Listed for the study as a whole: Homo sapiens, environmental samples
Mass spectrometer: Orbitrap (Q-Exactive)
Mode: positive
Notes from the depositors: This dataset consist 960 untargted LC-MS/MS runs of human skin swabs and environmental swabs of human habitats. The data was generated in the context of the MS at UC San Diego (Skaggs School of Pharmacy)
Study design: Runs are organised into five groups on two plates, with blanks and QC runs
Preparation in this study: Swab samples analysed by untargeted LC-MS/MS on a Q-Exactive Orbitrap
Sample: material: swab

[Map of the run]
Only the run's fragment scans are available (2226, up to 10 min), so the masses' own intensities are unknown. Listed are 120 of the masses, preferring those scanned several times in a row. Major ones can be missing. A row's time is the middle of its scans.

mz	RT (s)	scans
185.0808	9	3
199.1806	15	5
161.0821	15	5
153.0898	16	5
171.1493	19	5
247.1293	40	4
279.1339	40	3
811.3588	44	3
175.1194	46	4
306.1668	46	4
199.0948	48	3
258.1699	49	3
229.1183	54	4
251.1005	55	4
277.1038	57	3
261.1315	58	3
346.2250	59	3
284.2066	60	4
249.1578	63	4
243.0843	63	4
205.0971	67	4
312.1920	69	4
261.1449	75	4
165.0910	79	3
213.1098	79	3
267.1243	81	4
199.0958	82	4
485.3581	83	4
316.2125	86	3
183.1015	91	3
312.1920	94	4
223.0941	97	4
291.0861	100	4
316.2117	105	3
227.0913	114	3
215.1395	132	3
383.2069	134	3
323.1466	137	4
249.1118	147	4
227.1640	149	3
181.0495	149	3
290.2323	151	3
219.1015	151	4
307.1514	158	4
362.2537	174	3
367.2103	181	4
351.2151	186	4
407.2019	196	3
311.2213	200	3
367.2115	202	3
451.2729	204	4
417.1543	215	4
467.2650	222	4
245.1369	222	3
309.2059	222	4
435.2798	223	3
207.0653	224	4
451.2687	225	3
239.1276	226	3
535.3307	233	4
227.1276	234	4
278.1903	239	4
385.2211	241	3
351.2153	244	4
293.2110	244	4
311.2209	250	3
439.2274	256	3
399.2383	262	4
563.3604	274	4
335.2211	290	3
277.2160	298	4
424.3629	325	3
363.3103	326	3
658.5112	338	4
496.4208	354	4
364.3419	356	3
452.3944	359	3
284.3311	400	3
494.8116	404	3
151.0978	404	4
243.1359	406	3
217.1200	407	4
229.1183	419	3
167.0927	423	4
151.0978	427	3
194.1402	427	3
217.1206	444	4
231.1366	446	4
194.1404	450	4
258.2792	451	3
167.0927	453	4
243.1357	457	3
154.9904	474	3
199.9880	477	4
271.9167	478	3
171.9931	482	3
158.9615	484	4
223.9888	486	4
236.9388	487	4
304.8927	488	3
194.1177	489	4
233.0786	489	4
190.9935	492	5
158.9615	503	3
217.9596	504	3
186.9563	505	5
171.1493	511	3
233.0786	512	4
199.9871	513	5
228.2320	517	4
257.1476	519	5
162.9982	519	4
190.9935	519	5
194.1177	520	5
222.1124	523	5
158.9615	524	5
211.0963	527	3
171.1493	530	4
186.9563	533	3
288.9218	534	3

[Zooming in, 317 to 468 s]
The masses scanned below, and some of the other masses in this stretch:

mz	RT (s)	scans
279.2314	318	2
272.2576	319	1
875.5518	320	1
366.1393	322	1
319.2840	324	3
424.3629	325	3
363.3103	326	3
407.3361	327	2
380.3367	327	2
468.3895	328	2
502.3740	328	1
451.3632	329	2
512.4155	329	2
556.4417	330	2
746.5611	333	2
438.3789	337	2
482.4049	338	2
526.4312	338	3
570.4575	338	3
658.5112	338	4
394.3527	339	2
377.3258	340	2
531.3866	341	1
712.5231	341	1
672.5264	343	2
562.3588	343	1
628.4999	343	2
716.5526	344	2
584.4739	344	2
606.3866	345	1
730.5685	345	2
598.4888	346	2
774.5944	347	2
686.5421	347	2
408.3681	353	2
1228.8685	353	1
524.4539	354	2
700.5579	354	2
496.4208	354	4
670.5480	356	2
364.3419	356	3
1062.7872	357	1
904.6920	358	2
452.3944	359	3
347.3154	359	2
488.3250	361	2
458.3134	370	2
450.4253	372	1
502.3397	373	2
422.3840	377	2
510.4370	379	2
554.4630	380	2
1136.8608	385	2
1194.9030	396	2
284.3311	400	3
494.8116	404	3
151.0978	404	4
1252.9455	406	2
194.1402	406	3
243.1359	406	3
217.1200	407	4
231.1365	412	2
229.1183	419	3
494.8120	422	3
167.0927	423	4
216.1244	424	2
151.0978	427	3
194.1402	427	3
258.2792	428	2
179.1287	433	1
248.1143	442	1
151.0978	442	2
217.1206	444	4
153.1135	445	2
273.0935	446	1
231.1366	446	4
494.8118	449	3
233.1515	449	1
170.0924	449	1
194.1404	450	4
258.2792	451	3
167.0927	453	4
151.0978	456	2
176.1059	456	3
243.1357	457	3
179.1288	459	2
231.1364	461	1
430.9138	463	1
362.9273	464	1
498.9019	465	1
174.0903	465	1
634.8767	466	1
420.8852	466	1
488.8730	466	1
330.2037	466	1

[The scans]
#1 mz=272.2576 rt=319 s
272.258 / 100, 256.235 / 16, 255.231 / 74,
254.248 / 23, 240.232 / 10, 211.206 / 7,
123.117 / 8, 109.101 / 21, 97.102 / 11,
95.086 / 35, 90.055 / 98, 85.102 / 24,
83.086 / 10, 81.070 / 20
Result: Level 3: related to the [M+H]+ ion of Heptadecanoyl Ethanolamide, CCCCCCCCCCCCCCCCC(=O)NCCO, with -C3H6 (-42.0470 Da). So [M+H]+ of C16H33NO2. The link is tentative.
Annotated peaks:
  272.258 C16H34NO2+ (precursor)
  255.231 C16H31O2+ (NH3 lost)
  254.248 C16H32NO+ (H2O lost)
  211.206 C14H27O+ (C2H7NO lost)
  123.117 C9H15+
  109.101 C8H13+
  97.102 C7H13+
  95.086 C7H11+
  90.055 C3H8NO2+
  85.102 C6H13+
  83.086 C6H11+
  81.070 C6H9+

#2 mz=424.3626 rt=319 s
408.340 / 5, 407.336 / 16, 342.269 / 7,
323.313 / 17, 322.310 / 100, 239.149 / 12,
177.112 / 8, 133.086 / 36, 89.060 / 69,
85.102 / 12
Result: The ion is C22H50NO6+.
Annotated peaks:
  407.336 C22H47O6+ (NH3 lost)
  322.310 C21H40NO+
  239.149 C10H23O6+
  85.102 C6H13+

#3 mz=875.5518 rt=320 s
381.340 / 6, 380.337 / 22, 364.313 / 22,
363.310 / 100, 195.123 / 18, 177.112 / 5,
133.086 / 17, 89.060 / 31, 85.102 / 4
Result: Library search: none. No formula scored well. Small ions: 133.086 C6H13O3+, 89.060 C4H9O2+. Commonly read as 133.086 (polyethylene glycol unit), 89.060 (polyethylene glycol unit), though other structures fit.

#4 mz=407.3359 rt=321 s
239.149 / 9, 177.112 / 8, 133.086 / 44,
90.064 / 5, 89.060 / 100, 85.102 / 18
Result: C22H46O6, [M+H]+: Laureth-5 or an isomer (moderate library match). CCCCCCCCCCCCOCCOCCOCCOCCOCCO Branching and double-bond position are not determined by this spectrum.
Annotated peaks:
  239.149 C10H23O6+
  85.102 C6H13+

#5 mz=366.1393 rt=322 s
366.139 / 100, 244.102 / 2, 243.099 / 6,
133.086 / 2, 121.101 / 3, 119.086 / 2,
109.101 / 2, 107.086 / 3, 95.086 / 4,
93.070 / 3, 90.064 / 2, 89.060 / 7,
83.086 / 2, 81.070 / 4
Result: Tentative composition C14H24NO10+. This spectrum alone may not be enough to confirm it.
Annotated peaks:
  366.139 C14H24NO10+ (precursor)
  133.086 C6H13O3+
  121.101 C9H13+
  119.086 C9H11+
  109.101 C8H13+
  107.086 C8H11+
  95.086 C7H11+
  93.070 C7H9+
  89.060 C4H9O2+
  83.086 C6H11+
  81.070 C6H9+

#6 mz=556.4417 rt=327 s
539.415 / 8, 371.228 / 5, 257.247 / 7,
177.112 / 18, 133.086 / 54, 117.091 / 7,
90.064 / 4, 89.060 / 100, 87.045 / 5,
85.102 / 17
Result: The ion is C28H62NO9+.
Annotated peaks:
  539.415 C28H59O9+ (NH3 lost)
  371.228 C16H35O9+
  257.247 C16H33O2+
  177.112 C8H17O4+
  133.086 C6H13O3+
  117.091 C6H13O2+
  89.060 C4H9O2+
  87.045 C4H7O2+
  85.102 C6H13+

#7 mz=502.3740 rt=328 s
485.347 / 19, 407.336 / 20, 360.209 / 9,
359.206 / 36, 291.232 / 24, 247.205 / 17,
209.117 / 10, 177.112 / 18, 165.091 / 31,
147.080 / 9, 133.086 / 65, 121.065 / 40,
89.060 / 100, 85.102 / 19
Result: The ion is C27H52NO7+. Class: Benzene and substituted derivatives.
Annotated peaks:
  485.347 C27H49O7+ (NH3 lost)
  407.336 C22H47O6+ (C5H5NO lost)
  359.206 C18H31O7+
  247.205 C17H27O+
  209.117 C12H17O3+
  165.091 C10H13O2+
  147.080 C10H11O+
  121.065 C8H9O+
  85.102 C6H13+

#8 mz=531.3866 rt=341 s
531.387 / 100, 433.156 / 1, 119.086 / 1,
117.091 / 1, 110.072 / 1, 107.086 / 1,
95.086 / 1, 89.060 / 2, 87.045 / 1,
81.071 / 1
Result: Ion C27H56NaO8+, likely [M+Na]+ of C27H56O8; structure open. This ion alone may not settle the call.
Annotated peaks:
  531.387 C27H56NaO8+ (precursor)
  119.086 C9H11+
  117.091 C6H13O2+
  107.086 C8H11+
  95.086 C7H11+
  87.045 C4H7O2+
  81.071 C6H9+

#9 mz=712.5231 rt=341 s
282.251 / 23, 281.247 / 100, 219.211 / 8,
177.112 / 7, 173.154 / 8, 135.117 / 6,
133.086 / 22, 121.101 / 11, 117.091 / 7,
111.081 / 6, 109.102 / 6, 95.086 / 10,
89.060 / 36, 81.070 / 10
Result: Ion C36H74NO12+, likely [M+NH4]+ of C36H70O12; structure open.
Candidates for C36H70O12 [M+NH4]+, with the chance of each:
  CCCCCCC(O)CC=CCCCCCCCC(=O)OCCOCCOCCOCCOCCOCCOCCOCCOCCO (in silico) 0.07
  CCCCCCC=CCCCCCCCC(=O)OCCOCCOCCOCCOCCOCCOCCOCCOCCOCCO (in silico) 0.03
  none of these 0.90
Annotated peaks:
  281.247 C18H33O2+
  219.211 C16H27+
  177.112 C8H17O4+
  173.154 C10H21O2+
  135.117 C10H15+
  133.086 C6H13O3+
  121.101 C9H13+
  117.091 C6H13O2+
  111.081 C7H11O+
  109.102 C8H13+
  95.086 C7H11+
  89.060 C4H9O2+
  81.070 C6H9+

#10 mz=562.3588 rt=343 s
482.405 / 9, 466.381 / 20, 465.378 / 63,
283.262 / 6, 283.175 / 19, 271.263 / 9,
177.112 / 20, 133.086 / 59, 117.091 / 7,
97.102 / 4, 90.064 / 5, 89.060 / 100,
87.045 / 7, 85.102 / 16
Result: Ion C25H56NO10S+, likely [M+NH4]+ of C25H52O10S; structure open.
Candidates for C25H52O10S [M+NH4]+, with the chance of each:
  CCCCCCCCCCCCCOCCOCCOCCOCCOCCOCCOS(=O)(=O)O 0.47
  none of these 0.53
Annotated peaks:
  465.378 C25H53O7+ (H3NO3S lost)
  283.262 C18H35O2+
  283.175 C12H27O7+
  271.263 C17H35O2+
  177.112 C8H17O4+
  133.086 C6H13O3+
  117.091 C6H13O2+
  97.102 C7H13+
  89.060 C4H9O2+
  87.045 C4H7O2+
  85.102 C6H13+

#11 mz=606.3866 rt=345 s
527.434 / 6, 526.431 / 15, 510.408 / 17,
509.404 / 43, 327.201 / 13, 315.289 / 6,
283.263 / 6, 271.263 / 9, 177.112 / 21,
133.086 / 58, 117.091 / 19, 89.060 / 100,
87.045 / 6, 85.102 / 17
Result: Ion C27H60NO11S+, likely [M+NH4]+ of C27H56O11S; structure open.
Candidates for C27H56O11S [M+NH4]+, with the chance of each:
  CCCCCCCCCCCCCOCCOCCOCCOCCOCCOCCOCCOS(=O)(=O)O 0.47
  none of these 0.53
Annotated peaks:
  509.404 C27H57O8+ (H3NO3S lost)
  315.289 C19H39O3+
  283.263 C18H35O2+
  271.263 C17H35O2+
  177.112 C8H17O4+
  133.086 C6H13O3+
  117.091 C6H13O2+
  89.060 C4H9O2+
  87.045 C4H7O2+
  85.102 C6H13+

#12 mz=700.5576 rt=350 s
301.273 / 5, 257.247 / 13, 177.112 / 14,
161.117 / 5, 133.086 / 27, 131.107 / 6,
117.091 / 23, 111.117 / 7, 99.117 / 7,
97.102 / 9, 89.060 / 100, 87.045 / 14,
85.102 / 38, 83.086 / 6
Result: Ion C36H78NO11+, likely [M+NH4]+ of C36H74O11; structure open.
Candidates for C36H74O11 [M+NH4]+, with the chance of each:
  CCCCCCCCCCCCCCCCOCCOCCOCCOCCOCCOCCOCCOCCOCCOCCO 0.50
  none of these 0.50
Annotated peaks:
  301.273 C18H37O3+
  257.247 C16H33O2+
  177.112 C8H17O4+
  161.117 C8H17O3+
  133.086 C6H13O3+
  131.107 C7H15O2+
  117.091 C6H13O2+
  111.117 C8H15+
  99.117 C7H15+
  97.102 C7H13+
  89.060 C4H9O2+
  87.045 C4H7O2+
  85.102 C6H13+
  83.086 C6H11+

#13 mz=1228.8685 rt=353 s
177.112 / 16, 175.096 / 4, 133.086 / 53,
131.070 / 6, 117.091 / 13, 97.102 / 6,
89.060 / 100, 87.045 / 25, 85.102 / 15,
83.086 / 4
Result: Ion C60H126NO23+, likely [M+NH4]+ of C60H122O23; structure open.
Candidates for C60H122O23 [M+NH4]+, with the chance of each:
  CCCCCCCCCCCCCCCCOCCOCCOCCOCCOCCOCCOCCOCCOCCOCCOCCOCCOCCOCCOCCOCCOCCOCCOCCOCCOCCOCCO 0.34
  CCCCCCCCCCCCCCC(C)OCCOCCOCCOCCOCCOCCOCCOCCOCCOCCOCCOCCOCCOCCOCCOCCOCCOCCOCCOCCOCCOCCO (in silico) 0.03
  none of these 0.63
Annotated peaks:
  177.112 C8H17O4+
  175.096 C8H15O4+
  133.086 C6H13O3+
  131.070 C6H11O3+
  117.091 C6H13O2+
  97.102 C7H13+
  89.060 C4H9O2+
  87.045 C4H7O2+
  85.102 C6H13+
  83.086 C6H11+

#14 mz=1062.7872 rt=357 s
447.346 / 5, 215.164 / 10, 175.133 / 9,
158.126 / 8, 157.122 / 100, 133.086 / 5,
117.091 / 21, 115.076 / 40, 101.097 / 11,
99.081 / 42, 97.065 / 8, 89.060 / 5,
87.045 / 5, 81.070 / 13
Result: Tentative composition C54H112NO18+. This ion alone may not settle the call.
Annotated peaks:
  447.346 C28H47O4+
  215.164 C12H23O3+
  175.133 C9H19O3+
  157.122 C9H17O2+
  133.086 C6H13O3+
  117.091 C6H13O2+
  115.076 C6H11O2+
  101.097 C6H13O+
  99.081 C6H11O+
  97.065 C6H9O+
  89.060 C4H9O2+
  87.045 C4H7O2+
  81.070 C6H9+

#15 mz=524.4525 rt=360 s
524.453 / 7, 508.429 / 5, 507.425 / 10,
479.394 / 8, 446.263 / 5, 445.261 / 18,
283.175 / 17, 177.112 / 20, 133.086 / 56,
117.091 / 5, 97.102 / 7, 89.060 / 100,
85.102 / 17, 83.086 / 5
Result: Ion C28H62NO7+, likely [M+NH4]+ of C28H58O7; structure open. Class: Organooxygen compounds.
Candidates for C28H58O7 [M+NH4]+, with the chance of each:
  CCCCCCCCCCCCCCCCOCCOCCOCCOCCOCCOCCO 0.44
  none of these 0.56
Annotated peaks:
  524.453 C28H62NO7+ (precursor)
  507.425 C28H59O7+ (NH3 lost)
  479.394 C26H55O7+ (C2H7N lost)
  283.175 C12H27O7+
  117.091 C6H13O2+
  97.102 C7H13+
  85.102 C6H13+
  83.086 C6H11+

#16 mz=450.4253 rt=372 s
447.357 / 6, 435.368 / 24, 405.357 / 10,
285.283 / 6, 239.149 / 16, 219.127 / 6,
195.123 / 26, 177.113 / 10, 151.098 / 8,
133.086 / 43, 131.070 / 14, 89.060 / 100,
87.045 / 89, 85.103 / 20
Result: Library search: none. No formula scored well. Small ions: 133.086 C6H13O3+, 131.070 C6H11O3+, 89.060 C4H9O2+, 87.045 C4H7O2+. Commonly read as 133.086 (polyethylene glycol unit), 89.060 (polyethylene glycol unit), though other structures fit.

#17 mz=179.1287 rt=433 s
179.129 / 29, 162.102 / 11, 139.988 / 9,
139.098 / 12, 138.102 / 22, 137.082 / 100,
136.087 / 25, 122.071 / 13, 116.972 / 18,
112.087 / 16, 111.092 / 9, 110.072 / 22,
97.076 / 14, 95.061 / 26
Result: The ion is C9H15N4+.
Annotated peaks:
  179.129 C9H15N4+ (precursor)
  162.102 C9H12N3+ (NH3 lost)
  139.098 C6H11N4+ (C3H4 lost)
  138.102 C7H12N3+ (C2H3N lost)
  137.082 C6H9N4+ (C3H6 lost)
  136.087 C7H10N3+ (C2H5N lost)
  122.071 C6H8N3+ (C3H7N lost)
  112.087 C5H10N3+ (C4H5N lost)
  111.092 C6H11N2+ (C3H4N2 lost)
  110.072 C5H8N3+ (C4H7N lost)
  97.076 C5H9N2+ (C4H6N2 lost)
  95.061 C5H7N2+ (C4H8N2 lost)

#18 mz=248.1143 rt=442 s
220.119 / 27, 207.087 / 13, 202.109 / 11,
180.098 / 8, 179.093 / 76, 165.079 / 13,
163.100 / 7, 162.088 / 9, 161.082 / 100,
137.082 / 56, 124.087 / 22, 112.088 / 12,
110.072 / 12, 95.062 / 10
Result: Formula C11H13N5O2 ([M+H]+), rings plus double bonds: 8. No structure assigned.
Annotated peaks:
  220.119 C10H14N5O+ (CO lost)
  207.087 C9H11N4O2+ (C2H3N lost)
  202.109 C10H12N5+ (CH2O2 lost)
  179.093 C8H11N4O+ (C3H3NO lost)
  165.079 C9H11NO2+•
  161.082 C8H9N4+ (C3H5NO2 lost)
  137.082 C6H9N4+
  124.087 C6H10N3+
  110.072 C5H8N3+

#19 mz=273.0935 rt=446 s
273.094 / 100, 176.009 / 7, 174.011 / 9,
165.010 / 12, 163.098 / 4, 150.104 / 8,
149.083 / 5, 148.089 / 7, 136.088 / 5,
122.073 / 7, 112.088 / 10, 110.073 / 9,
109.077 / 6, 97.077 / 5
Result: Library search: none. No formula scored well.

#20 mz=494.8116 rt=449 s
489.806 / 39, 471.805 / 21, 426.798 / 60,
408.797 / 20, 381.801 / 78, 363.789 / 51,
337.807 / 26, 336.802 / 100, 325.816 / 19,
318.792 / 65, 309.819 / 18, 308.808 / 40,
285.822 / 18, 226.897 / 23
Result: Reads as inorganic or metal-containing ion.

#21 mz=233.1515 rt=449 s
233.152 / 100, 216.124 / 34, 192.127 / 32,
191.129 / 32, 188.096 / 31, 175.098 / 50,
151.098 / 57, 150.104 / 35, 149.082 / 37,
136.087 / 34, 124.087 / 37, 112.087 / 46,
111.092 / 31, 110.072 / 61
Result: Tentative composition C11H17N6+. This ion alone may not settle the call.
Annotated peaks:
  233.152 C11H17N6+ (precursor)
  216.124 C11H14N5+ (NH3 lost)
  191.129 C10H15N4+ (CH2N2 lost)
  175.098 C9H11N4+ (C2H6N2 lost)
  151.098 C7H11N4+ (C4H6N2 lost)
  149.082 C7H9N4+ (C4H8N2 lost)
  136.087 C7H10N3+ (C4H7N3 lost)
  124.087 C6H10N3+
  112.087 C5H10N3+
  111.092 C6H11N2+
  110.072 C5H8N3+

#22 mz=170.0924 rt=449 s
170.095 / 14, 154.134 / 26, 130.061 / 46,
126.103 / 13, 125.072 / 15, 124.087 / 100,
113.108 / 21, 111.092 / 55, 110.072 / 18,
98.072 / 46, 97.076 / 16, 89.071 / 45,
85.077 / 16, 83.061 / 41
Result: Ion C7H12N3O2+, likely [M+H]+ of C7H11N3O2; structure open.
Annotated peaks:
  130.061 C4H8N3O2+ (C3H4 lost)
  126.103 C6H12N3+ (CO2 lost)
  124.087 C6H10N3+ (CH2O2 lost)
  111.092 C6H11N2+ (CHNO2 lost)
  110.072 C5H8N3+ (C2H4O2 lost)
  98.072 C4H8N3+ (C3H4O2 lost)
  97.076 C5H9N2+ (C2H3NO2 lost)
  89.071 C3H9N2O+ (C4H3NO lost)
  85.077 C4H9N2+ (C3H3NO2 lost)
  83.061 C4H7N2+ (C3H5NO2 lost)

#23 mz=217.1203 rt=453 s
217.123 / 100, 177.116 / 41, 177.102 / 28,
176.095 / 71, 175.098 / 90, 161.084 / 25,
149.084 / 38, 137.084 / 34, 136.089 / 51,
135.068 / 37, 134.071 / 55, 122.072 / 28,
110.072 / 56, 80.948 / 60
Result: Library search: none. No formula scored well. Small ions: 134.071 C7H8N3+, 122.072 C6H8N3+, 110.072 C5H8N3+. Commonly read as 110.072 (histidine immonium), though other structures fit.

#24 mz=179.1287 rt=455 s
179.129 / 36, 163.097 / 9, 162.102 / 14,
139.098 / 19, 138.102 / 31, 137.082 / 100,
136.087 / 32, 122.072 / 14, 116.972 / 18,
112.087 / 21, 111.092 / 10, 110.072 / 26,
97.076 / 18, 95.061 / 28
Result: The ion is C9H15N4+. A better scan would help confirm this.
Annotated peaks:
  179.129 C9H15N4+ (precursor)
  162.102 C9H12N3+ (NH3 lost)
  139.098 C6H11N4+ (C3H4 lost)
  138.102 C7H12N3+ (C2H3N lost)
  137.082 C6H9N4+ (C3H6 lost)
  136.087 C7H10N3+ (C2H5N lost)
  122.072 C6H8N3+ (C3H7N lost)
  112.087 C5H10N3+ (C4H5N lost)
  111.092 C6H11N2+ (C3H4N2 lost)
  110.072 C5H8N3+ (C4H7N lost)
  97.076 C5H9N2+ (C4H6N2 lost)
  95.061 C5H7N2+ (C4H8N2 lost)

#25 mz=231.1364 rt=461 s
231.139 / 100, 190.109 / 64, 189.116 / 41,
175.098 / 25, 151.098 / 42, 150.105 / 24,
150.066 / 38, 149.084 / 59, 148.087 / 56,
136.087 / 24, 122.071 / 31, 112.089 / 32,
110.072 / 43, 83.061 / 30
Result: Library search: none. No formula scored well. Small ions: 151.098 C7H11N4+, 148.087 C8H10N3+, 136.087 C7H10N3+, 122.071 C6H8N3+, 83.061 C4H7N2+.

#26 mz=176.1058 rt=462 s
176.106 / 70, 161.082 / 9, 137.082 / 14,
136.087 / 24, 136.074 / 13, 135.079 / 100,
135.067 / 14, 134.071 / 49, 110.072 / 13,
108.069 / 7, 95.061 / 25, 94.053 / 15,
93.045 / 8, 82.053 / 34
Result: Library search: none. No formula scored well. Small ions: 137.082 C6H9N4+, 136.087 C7H10N3+, 134.071 C7H8N3+, 110.072 C5H8N3+.

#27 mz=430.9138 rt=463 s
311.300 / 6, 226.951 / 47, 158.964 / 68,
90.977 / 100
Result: Reads as salt cluster ion.

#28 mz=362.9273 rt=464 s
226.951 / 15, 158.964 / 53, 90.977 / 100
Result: Reads as salt cluster ion.

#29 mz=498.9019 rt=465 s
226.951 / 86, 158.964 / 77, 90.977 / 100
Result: Reads as salt cluster ion.

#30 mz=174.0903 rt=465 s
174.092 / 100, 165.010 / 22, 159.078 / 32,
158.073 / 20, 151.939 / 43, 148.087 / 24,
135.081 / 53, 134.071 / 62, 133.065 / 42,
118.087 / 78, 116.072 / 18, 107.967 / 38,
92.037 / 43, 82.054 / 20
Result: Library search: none. No formula scored well. Small ions: 135.081 C9H11O+, 134.071 C7H8N3+.

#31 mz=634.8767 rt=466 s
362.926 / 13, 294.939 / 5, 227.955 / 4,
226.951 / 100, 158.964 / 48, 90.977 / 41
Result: Reads as salt cluster ion.

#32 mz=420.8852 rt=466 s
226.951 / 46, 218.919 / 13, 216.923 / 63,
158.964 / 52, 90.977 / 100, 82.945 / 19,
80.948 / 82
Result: Reads as inorganic or metal-containing ion.

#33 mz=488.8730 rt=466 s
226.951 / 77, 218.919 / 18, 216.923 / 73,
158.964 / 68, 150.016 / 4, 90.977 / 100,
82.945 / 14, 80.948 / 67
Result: Reads as inorganic or metal-containing ion.

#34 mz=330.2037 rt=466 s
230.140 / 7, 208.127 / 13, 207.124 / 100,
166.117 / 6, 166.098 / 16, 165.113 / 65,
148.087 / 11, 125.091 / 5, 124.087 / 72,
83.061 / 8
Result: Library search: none. No formula scored well. Small ions: 166.098 C8H12N3O+, 124.087 C6H10N3+, 83.061 C4H7N2+.

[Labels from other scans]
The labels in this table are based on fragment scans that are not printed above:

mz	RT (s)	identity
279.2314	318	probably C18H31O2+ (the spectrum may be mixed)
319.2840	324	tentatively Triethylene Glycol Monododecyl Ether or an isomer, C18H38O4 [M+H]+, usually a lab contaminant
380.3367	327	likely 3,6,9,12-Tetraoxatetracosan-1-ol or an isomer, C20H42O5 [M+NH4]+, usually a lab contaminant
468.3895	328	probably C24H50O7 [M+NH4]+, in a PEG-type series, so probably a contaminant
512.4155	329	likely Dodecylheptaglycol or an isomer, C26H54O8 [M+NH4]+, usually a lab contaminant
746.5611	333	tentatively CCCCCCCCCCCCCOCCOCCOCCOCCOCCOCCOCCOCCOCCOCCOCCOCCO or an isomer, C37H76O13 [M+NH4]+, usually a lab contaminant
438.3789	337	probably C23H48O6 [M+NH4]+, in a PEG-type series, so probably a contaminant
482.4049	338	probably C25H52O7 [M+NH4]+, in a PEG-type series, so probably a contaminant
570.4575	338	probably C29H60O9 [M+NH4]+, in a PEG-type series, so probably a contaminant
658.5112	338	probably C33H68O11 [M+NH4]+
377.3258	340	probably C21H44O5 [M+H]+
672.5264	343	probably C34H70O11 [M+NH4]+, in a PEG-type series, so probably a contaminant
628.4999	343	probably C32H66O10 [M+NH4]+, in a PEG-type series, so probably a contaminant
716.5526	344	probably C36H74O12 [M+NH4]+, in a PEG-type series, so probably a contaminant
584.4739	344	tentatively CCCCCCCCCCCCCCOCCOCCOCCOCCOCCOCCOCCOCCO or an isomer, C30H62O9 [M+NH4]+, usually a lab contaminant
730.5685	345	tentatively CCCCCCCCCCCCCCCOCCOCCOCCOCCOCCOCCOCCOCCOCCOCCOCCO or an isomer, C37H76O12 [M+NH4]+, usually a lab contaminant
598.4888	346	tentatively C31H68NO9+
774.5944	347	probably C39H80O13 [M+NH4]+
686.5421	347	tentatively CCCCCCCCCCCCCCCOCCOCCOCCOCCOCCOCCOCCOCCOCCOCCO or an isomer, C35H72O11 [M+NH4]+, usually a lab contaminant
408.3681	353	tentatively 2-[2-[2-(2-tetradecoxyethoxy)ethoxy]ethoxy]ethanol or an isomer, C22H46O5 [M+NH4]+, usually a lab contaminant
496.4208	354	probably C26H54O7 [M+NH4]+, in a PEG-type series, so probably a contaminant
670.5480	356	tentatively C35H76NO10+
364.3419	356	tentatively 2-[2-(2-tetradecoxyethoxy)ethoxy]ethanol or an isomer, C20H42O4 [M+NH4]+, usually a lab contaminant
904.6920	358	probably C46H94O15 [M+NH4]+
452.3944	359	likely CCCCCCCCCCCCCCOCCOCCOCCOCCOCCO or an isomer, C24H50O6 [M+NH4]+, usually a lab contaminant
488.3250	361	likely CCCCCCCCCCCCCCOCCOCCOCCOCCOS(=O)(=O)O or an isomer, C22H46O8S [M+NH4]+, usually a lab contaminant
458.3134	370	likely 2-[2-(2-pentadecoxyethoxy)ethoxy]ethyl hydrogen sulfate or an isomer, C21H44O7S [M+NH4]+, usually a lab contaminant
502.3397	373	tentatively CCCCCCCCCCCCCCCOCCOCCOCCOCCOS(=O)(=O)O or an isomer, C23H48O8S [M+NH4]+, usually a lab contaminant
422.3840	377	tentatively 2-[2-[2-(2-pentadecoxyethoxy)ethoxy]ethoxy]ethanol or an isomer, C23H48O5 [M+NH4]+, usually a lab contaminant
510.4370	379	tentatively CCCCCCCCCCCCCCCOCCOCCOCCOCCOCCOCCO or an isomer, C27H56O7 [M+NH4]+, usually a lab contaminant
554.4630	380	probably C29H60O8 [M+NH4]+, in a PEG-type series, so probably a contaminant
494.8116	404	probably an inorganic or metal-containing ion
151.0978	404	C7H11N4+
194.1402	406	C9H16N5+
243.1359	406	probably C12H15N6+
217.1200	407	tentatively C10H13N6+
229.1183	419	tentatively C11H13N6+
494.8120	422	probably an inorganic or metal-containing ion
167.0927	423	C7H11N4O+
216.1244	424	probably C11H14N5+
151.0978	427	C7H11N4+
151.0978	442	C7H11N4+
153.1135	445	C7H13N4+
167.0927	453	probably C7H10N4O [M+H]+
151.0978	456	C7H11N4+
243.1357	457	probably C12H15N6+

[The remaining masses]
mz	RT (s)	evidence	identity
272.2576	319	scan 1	probably C16H33NO2 [M+H]+
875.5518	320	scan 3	unknown
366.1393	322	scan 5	tentatively C14H24NO10+
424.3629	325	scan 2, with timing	probably [M+NH4]+ of the molecule that gives 407.3361 (tentatively Laureth-5 or an isomer), usually a lab contaminant
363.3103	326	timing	probably [M+H]+ of the molecule that gives 380.3367 (likely 3,6,9,12-Tetraoxatetracosan-1-ol or an isomer), usually a lab contaminant
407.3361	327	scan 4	tentatively Laureth-5 or an isomer, C22H46O6 [M+H]+, usually a lab contaminant
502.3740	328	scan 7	C27H52NO7+
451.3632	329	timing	probably [M+H]+ of the molecule that gives 468.3895 (C24H50O7), in a PEG-type series, so probably a contaminant
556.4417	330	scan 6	C28H62NO9+, in a PEG-type series, so probably a contaminant
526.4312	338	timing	probably [M+NH4]+ of the molecule that gives 531.3866 (C27H56O8)
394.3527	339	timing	probably [M+NH4]+ of the molecule that gives 377.3258 (C21H44O5)
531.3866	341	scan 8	probably C27H56O8 [M+Na]+
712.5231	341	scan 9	probably C36H70O12 [M+NH4]+
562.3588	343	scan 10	probably C25H52O10S [M+NH4]+
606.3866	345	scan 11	probably C27H56O11S [M+NH4]+
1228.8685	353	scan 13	probably C60H122O23 [M+NH4]+, in a PEG-type series, so probably a contaminant
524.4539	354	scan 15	probably C28H58O7 [M+NH4]+
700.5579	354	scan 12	probably C36H74O11 [M+NH4]+, in a PEG-type series, so probably a contaminant
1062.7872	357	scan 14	tentatively C54H112NO18+
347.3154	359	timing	probably [M+H]+ of the molecule that gives 364.3419 (tentatively 2-[2-(2-tetradecoxyethoxy)ethoxy]ethanol or an isomer), usually a lab contaminant
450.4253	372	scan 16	unknown
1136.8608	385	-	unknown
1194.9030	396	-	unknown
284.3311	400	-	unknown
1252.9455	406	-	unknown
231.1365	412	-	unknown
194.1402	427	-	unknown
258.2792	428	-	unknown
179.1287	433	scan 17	C9H15N4+
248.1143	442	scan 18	probably C11H13N5O2 [M+H]+
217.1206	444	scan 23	unknown
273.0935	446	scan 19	unknown
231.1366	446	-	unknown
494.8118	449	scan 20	probably an inorganic or metal-containing ion
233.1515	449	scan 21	tentatively C11H17N6+
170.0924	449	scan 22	probably C7H11N3O2 [M+H]+
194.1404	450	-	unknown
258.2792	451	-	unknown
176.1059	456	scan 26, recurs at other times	unknown (perhaps background, or a peak's tail)
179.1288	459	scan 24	probably C9H15N4+
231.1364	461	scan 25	unknown
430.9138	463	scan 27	probably a salt cluster ion
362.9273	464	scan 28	probably a salt cluster ion
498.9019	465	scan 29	probably a salt cluster ion
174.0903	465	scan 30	unknown
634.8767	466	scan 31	probably a salt cluster ion
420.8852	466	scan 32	probably an inorganic or metal-containing ion
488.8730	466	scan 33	probably an inorganic or metal-containing ion
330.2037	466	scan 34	unknown

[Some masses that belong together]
- At 327 s, 2 masses probably come from one molecule, tentatively Laureth-5 or an isomer (C22H46O6), usually a lab contaminant: 407.3361 [M+H]+ and 424.3629 [M+NH4]+.
- At 327 s, 2 masses probably come from one molecule, likely 3,6,9,12-Tetraoxatetracosan-1-ol or an isomer (C20H42O5), usually a lab contaminant: 380.3367 [M+NH4]+ and 363.3103 [M+H]+.
- At 328 s, 2 masses probably come from one molecule, C24H50O7, in a PEG-type series, so probably a contaminant: 468.3895 [M+NH4]+ and 451.3632 [M+H]+.
- At 340 s, 2 masses probably come from one molecule, C21H44O5: 377.3258 [M+H]+ and 394.3527 [M+NH4]+.
- At 341 s, 2 masses probably come from one molecule, C27H56O8: 531.3866 [M+Na]+ and 526.4312 [M+NH4]+.
- At 356 s, 2 masses probably come from one molecule, tentatively 2-[2-(2-tetradecoxyethoxy)ethoxy]ethanol or an isomer (C20H42O4), usually a lab contaminant: 364.3419 [M+NH4]+ and 347.3154 [M+H]+.